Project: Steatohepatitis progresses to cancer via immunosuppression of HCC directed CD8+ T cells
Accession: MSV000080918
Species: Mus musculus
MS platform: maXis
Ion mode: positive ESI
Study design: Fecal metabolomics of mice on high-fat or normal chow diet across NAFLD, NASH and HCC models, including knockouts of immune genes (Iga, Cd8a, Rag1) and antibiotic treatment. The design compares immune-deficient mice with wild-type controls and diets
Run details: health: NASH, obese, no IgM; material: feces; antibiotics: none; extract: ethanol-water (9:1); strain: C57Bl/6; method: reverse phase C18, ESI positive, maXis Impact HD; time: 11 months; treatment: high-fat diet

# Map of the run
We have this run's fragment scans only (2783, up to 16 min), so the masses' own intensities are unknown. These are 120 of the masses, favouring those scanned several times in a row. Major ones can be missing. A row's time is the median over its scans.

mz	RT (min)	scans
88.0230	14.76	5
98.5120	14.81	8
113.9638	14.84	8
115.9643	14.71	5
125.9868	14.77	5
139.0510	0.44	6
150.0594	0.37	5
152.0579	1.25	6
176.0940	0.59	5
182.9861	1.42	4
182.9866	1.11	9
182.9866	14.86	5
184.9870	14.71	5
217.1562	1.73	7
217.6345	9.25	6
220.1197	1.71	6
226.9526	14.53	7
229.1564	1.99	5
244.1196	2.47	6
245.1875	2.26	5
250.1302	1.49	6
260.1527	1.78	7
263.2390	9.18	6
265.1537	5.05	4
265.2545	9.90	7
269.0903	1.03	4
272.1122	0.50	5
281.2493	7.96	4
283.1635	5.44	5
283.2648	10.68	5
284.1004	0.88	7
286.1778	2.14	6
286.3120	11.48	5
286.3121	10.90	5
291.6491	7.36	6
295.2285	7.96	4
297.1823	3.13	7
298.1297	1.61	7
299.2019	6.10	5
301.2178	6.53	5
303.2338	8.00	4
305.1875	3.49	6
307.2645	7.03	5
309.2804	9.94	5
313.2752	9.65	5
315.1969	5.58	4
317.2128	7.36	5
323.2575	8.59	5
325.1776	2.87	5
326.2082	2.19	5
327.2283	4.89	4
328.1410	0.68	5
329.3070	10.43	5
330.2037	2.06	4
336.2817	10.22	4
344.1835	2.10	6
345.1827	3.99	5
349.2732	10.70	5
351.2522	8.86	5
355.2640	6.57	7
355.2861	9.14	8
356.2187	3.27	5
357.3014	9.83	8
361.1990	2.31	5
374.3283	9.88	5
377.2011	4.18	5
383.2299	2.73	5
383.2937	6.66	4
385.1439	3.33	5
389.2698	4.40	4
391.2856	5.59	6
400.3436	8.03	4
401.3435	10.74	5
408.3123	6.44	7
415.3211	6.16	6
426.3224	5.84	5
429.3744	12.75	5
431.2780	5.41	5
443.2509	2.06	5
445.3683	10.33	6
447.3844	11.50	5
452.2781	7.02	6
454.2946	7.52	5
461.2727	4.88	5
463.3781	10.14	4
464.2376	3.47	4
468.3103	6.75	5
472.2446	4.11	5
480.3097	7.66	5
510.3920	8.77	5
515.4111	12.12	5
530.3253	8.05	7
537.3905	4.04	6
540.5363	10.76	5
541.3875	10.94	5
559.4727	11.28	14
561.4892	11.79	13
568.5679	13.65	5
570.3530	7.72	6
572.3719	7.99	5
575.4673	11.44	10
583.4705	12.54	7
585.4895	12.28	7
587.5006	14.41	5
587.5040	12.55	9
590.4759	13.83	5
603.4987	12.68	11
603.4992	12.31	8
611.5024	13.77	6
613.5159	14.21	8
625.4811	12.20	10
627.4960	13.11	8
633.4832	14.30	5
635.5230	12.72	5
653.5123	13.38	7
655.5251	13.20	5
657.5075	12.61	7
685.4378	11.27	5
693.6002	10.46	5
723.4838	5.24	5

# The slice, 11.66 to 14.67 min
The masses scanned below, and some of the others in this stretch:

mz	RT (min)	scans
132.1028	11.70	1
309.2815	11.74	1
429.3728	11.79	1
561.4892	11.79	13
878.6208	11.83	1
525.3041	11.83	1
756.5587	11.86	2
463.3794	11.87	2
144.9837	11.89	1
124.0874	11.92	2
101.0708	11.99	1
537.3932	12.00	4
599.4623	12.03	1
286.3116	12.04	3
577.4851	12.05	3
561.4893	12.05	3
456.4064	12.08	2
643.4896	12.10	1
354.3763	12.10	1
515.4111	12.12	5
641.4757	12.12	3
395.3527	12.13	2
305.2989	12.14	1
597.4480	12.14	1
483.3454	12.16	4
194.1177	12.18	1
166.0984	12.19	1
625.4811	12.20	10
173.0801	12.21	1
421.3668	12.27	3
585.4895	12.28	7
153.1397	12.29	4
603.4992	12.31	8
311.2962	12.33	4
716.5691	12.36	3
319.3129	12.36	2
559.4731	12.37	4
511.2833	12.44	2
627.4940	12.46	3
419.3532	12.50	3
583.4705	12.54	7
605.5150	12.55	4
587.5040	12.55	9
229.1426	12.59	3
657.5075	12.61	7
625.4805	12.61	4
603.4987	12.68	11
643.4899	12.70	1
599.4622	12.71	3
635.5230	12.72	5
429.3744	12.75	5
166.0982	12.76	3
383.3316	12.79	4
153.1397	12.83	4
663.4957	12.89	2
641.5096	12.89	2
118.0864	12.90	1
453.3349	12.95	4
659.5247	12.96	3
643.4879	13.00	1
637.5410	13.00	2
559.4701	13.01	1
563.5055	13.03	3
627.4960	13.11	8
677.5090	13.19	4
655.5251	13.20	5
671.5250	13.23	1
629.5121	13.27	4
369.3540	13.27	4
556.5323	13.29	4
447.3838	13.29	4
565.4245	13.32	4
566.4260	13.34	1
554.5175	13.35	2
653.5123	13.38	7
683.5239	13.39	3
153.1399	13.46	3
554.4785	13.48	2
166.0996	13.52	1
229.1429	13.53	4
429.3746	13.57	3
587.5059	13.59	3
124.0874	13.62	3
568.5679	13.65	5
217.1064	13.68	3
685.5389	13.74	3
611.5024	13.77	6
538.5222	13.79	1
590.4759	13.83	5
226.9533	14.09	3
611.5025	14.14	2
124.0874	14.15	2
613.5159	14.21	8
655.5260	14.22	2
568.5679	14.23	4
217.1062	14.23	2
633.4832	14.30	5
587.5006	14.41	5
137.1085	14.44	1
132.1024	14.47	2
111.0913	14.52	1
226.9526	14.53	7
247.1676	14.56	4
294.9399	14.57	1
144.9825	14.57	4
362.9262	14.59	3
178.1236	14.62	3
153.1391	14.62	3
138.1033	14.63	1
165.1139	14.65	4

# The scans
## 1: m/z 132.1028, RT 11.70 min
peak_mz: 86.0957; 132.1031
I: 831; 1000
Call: [M+H]+ of C6H13NO2; a weak lead is Leucine, CC(C)CC(N)C(=O)O or something close to it.
Peak assignments:
m/z 132.1031 precursor
m/z 86.0957 C5H12N+ loss of CH2O2

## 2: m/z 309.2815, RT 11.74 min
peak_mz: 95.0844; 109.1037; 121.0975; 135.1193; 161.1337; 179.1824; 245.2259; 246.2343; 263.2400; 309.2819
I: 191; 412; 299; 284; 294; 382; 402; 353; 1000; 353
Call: Likely the lipid FA 18:2 ethyl ester (C20H36O2, [M+H]+).
Peak assignments:
m/z 309.2819 precursor
m/z 263.2400 C18H31O+ loss of C2H6O
m/z 245.2259 C18H29+
m/z 161.1337 C12H17+
m/z 95.0844 C7H11+

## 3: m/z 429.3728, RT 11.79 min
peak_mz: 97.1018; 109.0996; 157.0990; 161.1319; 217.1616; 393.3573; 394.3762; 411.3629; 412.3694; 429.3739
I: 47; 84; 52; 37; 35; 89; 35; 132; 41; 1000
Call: Best ion formula, uncertain: C29H49O2+.

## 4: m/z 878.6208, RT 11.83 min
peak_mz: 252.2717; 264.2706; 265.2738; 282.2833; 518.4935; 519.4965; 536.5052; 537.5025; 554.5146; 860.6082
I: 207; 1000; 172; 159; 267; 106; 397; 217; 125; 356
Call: Tentatively the lipid Hex2Cer 34:1;O3 (C46H87NO14, [M+H]+).
Peak assignments:
m/z 860.6082 C46H86NO13+ loss of H2O
m/z 554.5146 C34H68NO4+
m/z 536.5052 C34H66NO3+
m/z 518.4935 C34H64NO2+
m/z 264.2706 C18H34N+
m/z 252.2717 C17H34N+

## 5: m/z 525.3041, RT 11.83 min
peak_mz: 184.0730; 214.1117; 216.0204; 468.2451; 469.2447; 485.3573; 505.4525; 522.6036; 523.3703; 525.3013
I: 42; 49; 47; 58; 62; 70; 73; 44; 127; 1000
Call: Neutral losses: C4H8 to 469.2447.

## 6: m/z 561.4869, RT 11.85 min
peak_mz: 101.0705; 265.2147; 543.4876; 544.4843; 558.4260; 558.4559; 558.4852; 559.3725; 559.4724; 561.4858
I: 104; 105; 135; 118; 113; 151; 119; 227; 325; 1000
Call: Best ion formula, uncertain: C36H65O4+. A better scan would help confirm this.

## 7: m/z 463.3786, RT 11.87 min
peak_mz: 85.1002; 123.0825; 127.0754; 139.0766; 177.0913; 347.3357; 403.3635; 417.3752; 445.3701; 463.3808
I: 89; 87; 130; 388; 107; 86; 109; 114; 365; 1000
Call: Best ion formula, uncertain: C29H51O4+.
Candidates for C29H50O4 [M+H]+, with the chance of each:
(3beta,22R,23R,24S)-3,22,23-Trihydroxystigmastan-6-one, CCC(C(C)C)C(O)C(O)C(C)C1CCC2C3CC(=O)C4CC(O)CCC4(C)C3CCC12C 0.14
Alpha-Tocospiro A, CC(=O)C1(O)C(C)=C(C)C(=O)C12CCC(C)(CCCC(C)CCCC(C)CCCC(C)C)O2 0.13
something else 0.73
Peak assignments:
m/z 463.3808 precursor
m/z 445.3701 C29H49O3+ loss of H2O
m/z 417.3752 C28H49O2+ loss of CH2O2
m/z 177.0913 C11H13O2+
m/z 139.0766 C8H11O2+
m/z 127.0754 C7H11O2+
m/z 85.1002 C6H13+

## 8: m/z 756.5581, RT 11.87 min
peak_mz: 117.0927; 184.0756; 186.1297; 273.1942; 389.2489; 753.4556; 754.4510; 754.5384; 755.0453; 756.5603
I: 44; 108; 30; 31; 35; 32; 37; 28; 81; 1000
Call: phosphatidylcholine; PC 34:3; C42H78NO8P; [M+H]+.
Peak assignments:
m/z 756.5603 precursor
m/z 186.1297 C13H16N+
m/z 117.0927 C6H13O2+

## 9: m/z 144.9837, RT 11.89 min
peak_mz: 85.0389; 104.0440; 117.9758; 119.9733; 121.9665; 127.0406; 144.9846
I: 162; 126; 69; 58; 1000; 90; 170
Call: Best ion formula, uncertain: C5H2N2NaS+. A better scan would help confirm this. Much of the strong signal is not assigned to this ion.

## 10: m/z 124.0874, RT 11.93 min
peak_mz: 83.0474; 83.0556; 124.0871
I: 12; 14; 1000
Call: The ion is C6H10N3+. A better scan would help confirm this.

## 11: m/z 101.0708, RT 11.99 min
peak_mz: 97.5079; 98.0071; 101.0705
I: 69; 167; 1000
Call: Best ion formula, uncertain: C4H9N2O+. A better scan would help confirm this.

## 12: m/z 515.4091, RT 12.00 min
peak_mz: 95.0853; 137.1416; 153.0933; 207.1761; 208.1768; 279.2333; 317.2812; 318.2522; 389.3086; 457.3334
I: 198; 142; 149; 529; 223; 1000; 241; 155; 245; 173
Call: Best ion formula, uncertain: C33H55O4+. A better scan would help confirm this.

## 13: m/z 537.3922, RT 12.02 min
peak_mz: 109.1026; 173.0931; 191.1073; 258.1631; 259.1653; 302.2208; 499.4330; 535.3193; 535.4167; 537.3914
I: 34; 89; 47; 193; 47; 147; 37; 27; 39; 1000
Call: Best ion formula, uncertain: C33H54NaO4+. This ion alone may not settle the call.
Peak assignments:
m/z 537.3914 precursor
m/z 191.1073 C12H15O2+
m/z 173.0931 C10H14NaO+
m/z 109.1026 C8H13+

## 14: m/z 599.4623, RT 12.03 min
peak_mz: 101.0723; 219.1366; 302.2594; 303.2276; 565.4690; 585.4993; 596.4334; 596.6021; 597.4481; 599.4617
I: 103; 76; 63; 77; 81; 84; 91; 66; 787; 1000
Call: Best ion formula, uncertain: C36H64NaO5+. This ion alone may not settle the call.

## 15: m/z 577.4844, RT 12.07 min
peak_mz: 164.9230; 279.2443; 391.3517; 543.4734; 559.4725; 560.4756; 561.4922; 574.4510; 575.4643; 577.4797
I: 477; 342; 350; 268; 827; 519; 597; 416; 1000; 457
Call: Best ion formula, uncertain: C36H65O5+.

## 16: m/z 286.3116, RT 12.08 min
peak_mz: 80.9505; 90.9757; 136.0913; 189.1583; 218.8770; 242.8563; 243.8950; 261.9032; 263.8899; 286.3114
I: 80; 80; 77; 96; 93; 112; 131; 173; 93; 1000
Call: Best ion formula, uncertain: C18H40NO+. A better scan would help confirm this.

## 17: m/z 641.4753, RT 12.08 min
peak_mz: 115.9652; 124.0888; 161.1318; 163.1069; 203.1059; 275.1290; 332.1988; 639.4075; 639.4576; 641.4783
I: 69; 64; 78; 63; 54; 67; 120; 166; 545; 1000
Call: Best ion formula, uncertain: C40H65O6+. A better scan would help confirm this.

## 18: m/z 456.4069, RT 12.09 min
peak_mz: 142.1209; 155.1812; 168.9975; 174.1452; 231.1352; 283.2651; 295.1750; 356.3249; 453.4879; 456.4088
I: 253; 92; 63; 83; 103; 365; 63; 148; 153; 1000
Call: Best ion formula, uncertain: C27H54NO4+.

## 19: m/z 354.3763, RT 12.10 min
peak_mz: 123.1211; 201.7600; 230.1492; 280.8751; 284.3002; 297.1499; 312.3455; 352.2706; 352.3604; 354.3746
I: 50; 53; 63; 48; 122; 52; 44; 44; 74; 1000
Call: Best ion formula, uncertain: C23H48NO+. A better scan would help confirm this.

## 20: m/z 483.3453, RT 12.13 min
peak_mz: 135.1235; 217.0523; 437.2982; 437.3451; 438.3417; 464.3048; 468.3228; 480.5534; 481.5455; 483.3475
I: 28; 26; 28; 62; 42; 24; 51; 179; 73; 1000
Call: Best ion formula, uncertain: C31H47O4+. A better scan would help confirm this.

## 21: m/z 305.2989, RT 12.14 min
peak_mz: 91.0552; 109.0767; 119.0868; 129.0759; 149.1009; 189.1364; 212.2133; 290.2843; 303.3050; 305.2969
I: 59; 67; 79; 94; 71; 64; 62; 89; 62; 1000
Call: Best ion formula, uncertain: C20H37N2+. A better scan would help confirm this.

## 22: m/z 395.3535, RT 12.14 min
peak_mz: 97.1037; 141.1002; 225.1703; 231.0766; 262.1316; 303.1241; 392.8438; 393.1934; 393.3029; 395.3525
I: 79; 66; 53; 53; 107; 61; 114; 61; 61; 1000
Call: Best ion formula, uncertain: C25H47O3+. This ion alone may not settle the call.

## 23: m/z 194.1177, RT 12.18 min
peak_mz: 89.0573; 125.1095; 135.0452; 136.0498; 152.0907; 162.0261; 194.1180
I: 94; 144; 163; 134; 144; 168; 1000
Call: Best ion formula, uncertain: C11H16NO2+. A better scan would help confirm this.

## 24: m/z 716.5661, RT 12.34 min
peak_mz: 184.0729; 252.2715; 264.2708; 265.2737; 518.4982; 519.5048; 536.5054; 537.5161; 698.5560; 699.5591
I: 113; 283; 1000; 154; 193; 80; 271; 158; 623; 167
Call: Likely formula C40H77NO9 ([M+H]+, ion C40H78NO9+). Class: Sphingolipids.
Peak assignments:
m/z 698.5560 C40H76NO8+ loss of H2O
m/z 536.5054 C34H66NO3+
m/z 518.4982 C34H64NO2+
m/z 264.2708 C18H34N+
m/z 252.2715 C17H34N+

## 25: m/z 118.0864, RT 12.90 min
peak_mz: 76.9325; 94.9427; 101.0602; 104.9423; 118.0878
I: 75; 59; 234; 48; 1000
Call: The ion is C5H12NO2+.
Peak assignments:
m/z 118.0878 precursor
m/z 101.0602 C5H9O2+ loss of NH3

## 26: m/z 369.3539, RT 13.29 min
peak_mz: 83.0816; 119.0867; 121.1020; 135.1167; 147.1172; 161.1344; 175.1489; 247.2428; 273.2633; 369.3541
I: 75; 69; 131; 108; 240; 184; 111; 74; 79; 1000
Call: Best ion formula, uncertain: C27H45+.
Peak assignments:
m/z 369.3541 precursor
m/z 247.2428 C18H31+
m/z 175.1489 C13H19+
m/z 161.1344 C12H17+
m/z 147.1172 C11H15+
m/z 135.1167 C10H15+
m/z 121.1020 C9H13+
m/z 119.0867 C9H11+

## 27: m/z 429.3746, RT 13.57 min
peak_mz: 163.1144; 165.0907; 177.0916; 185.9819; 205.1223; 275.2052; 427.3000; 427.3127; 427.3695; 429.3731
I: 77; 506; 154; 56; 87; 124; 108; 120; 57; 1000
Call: The ion is C29H49O2+.
Peak assignments:
m/z 429.3731 precursor
m/z 205.1223 C13H17O2+
m/z 177.0916 C11H13O2+
m/z 165.0907 C10H13O2+

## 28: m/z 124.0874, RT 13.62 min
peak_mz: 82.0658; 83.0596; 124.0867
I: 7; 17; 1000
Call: The ion is C6H10N3+.
Peak assignments:
m/z 124.0867 precursor
m/z 83.0596 C4H7N2+ loss of C2H3N
m/z 82.0658 C5H8N+ loss of CH2N2

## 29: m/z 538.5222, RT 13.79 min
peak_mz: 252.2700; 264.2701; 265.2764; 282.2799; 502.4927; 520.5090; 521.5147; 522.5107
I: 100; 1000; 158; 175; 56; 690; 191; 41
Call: ceramide; Cer 18:1;O2/16:0; C34H67NO3; [M+H]+. Double-bond positions are not determined.
Peak assignments:
m/z 520.5090 C34H66NO2+ loss of H2O
m/z 282.2799 C18H36NO+
m/z 264.2701 C18H34N+
m/z 252.2700 C17H34N+

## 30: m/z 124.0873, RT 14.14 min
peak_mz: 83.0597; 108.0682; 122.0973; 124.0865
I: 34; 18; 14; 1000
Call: The ion is C6H10N3+.
Peak assignments:
m/z 124.0865 precursor
m/z 83.0597 C4H7N2+ loss of C2H3N

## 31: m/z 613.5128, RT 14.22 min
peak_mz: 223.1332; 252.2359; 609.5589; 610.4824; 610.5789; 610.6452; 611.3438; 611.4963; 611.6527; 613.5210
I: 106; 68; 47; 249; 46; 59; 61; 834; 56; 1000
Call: Best ion formula, uncertain: C38H70NaO4+. A better scan would help confirm this.

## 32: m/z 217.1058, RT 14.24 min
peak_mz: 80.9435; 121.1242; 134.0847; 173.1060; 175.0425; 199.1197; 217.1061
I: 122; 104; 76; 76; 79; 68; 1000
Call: Likely inorganic or metal-containing ion. A better scan would help confirm this.

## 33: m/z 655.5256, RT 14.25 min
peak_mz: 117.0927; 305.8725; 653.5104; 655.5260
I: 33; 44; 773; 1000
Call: Best ion formula, uncertain: C40H72NaO5+. A better scan would help confirm this.

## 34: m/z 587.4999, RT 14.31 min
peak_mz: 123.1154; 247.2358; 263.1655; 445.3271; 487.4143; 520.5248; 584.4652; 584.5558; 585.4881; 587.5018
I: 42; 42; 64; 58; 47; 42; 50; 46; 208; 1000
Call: Best ion formula, uncertain: C38H67O4+. A better scan would help confirm this.

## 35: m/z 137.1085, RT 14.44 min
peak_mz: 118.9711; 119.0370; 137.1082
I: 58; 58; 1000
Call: Best ion formula, uncertain: C8H13N2+. A better scan would help confirm this.

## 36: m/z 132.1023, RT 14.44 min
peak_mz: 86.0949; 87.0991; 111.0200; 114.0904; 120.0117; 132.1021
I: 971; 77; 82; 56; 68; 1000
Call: Best ion formula, uncertain: C6H14NO2+. A better scan would help confirm this.

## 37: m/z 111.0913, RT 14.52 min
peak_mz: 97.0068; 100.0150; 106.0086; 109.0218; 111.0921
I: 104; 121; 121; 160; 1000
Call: Best ion formula, uncertain: C6H11N2+. A better scan would help confirm this.

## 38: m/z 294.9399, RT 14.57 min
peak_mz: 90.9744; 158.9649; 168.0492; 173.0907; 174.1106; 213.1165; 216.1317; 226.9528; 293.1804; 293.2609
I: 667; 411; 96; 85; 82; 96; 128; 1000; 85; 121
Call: Likely salt cluster ion.

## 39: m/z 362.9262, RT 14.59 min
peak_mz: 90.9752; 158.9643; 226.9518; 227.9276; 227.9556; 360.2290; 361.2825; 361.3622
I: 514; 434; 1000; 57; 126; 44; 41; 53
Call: Likely salt cluster ion.

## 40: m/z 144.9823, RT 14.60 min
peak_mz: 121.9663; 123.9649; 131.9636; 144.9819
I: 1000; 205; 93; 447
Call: Likely inorganic or metal-containing ion.

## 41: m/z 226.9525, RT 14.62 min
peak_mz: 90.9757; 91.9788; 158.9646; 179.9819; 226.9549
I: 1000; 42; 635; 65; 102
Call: Likely salt cluster ion.

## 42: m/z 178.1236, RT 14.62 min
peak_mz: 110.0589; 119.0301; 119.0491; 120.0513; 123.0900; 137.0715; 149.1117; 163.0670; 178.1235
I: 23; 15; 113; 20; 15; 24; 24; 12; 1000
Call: Best ion formula, uncertain: C11H16NO+.

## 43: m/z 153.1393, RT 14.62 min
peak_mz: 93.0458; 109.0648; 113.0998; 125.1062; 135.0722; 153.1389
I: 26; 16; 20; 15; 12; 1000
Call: Best ion formula, uncertain: C9H17N2+.

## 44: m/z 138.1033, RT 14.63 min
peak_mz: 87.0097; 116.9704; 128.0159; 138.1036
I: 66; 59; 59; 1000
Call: Best ion formula, uncertain: C7H12N3+.

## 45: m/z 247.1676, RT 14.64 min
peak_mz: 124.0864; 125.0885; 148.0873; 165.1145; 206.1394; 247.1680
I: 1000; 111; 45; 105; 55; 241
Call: Best ion formula, uncertain: C12H19N6+.
Peak assignments:
m/z 247.1680 precursor
m/z 206.1394 C10H16N5+ loss of C2H3N
m/z 165.1145 C8H13N4+ loss of C4H6N2
m/z 148.0873 C8H10N3+ loss of C4H9N3
m/z 124.0864 C6H10N3+

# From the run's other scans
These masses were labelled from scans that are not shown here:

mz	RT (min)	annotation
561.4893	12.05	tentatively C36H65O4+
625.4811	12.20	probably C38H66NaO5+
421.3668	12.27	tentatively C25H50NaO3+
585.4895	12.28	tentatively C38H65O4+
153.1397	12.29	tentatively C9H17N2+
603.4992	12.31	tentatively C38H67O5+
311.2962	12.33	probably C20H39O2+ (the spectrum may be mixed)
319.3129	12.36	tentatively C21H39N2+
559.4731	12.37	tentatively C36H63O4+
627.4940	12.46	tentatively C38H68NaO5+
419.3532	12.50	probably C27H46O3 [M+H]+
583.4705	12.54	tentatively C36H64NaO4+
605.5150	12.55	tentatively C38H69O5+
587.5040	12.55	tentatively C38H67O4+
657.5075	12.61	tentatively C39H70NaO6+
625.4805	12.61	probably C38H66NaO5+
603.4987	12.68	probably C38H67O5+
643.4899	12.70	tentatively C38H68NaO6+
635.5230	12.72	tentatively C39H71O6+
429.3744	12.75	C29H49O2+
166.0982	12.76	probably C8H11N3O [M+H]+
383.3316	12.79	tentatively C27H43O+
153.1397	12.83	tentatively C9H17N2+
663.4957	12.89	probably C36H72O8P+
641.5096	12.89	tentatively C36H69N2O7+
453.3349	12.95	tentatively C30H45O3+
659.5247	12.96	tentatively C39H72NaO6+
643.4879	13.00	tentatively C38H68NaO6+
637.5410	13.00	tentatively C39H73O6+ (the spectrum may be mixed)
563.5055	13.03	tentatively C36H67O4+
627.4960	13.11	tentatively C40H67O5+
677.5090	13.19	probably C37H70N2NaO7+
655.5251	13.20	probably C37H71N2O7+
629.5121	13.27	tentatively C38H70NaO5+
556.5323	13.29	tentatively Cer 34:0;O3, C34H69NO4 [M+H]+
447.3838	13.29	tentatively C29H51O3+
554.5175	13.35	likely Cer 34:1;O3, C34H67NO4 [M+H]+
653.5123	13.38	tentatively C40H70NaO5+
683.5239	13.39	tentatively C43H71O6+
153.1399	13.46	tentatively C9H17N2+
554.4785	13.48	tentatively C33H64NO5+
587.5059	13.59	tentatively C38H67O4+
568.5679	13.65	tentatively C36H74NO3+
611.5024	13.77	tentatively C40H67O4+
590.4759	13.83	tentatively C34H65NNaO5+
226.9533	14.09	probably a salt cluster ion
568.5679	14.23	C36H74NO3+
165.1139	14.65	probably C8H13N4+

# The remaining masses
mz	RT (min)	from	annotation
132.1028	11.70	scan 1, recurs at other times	tentatively Leucine or an isomer, C6H13NO2 [M+H]+ (perhaps background, or a peak's tail)
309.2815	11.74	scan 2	likely FA 18:2 ethyl ester, C20H36O2 [M+H]+
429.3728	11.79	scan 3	tentatively C29H49O2+
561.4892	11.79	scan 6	tentatively C36H65O4+
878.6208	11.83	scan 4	tentatively Hex2Cer 34:1;O3, C46H87NO14 [M+H]+
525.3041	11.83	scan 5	unknown
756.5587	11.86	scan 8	PC 34:3, C42H78NO8P [M+H]+
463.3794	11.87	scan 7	tentatively C29H51O4+
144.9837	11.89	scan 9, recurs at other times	tentatively C5H2N2NaS+ (the spectrum may be mixed) (perhaps background, or a peak's tail)
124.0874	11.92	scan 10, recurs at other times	probably C6H10N3+ (perhaps background, or a peak's tail)
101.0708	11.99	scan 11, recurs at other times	tentatively C4H9N2O+ (perhaps background, or a peak's tail)
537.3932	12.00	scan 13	tentatively C33H54NaO4+
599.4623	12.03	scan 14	tentatively C36H64NaO5+
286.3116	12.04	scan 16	tentatively C18H40NO+
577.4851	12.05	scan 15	tentatively C36H65O5+
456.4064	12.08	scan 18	tentatively C27H54NO4+
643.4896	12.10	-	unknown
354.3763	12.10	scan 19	tentatively C23H48NO+
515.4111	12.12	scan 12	tentatively C33H55O4+
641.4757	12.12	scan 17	tentatively C40H65O6+
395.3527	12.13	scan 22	tentatively C25H47O3+
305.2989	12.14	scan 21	tentatively C20H37N2+
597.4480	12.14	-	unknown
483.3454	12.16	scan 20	tentatively C31H47O4+
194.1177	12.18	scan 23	tentatively C11H16NO2+
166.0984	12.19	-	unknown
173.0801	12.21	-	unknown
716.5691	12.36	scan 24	probably C40H77NO9 [M+H]+
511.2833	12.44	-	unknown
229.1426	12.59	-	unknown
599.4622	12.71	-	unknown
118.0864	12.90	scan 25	C5H12NO2+
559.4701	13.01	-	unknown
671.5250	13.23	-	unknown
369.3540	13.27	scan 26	tentatively C27H45+
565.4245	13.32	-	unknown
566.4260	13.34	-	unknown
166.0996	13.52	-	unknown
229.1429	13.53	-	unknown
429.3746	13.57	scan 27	C29H49O2+
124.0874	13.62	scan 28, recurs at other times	C6H10N3+ (perhaps background, or a peak's tail)
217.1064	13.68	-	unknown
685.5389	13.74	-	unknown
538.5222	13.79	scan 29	Cer 18:1;O2/16:0, C34H67NO3 [M+H]+
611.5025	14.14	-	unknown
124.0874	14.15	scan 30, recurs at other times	C6H10N3+ (perhaps background, or a peak's tail)
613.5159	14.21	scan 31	tentatively C38H70NaO4+
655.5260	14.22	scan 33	tentatively C40H72NaO5+
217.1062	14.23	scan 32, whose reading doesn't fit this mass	unknown
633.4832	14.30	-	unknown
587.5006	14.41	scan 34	tentatively C38H67O4+
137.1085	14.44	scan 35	tentatively C8H13N2+
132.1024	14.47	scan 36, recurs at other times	tentatively C6H14NO2+ (perhaps background, or a peak's tail)
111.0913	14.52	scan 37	tentatively C6H11N2+
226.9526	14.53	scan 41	probably a salt cluster ion
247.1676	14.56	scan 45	tentatively C12H19N6+
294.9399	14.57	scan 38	probably a salt cluster ion
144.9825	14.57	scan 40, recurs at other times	probably an inorganic or metal-containing ion (perhaps background, or a peak's tail)
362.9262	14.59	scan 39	probably a salt cluster ion
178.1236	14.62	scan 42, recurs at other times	tentatively C11H16NO+ (perhaps background, or a peak's tail)
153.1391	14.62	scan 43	tentatively C9H17N2+
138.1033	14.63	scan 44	tentatively C7H12N3+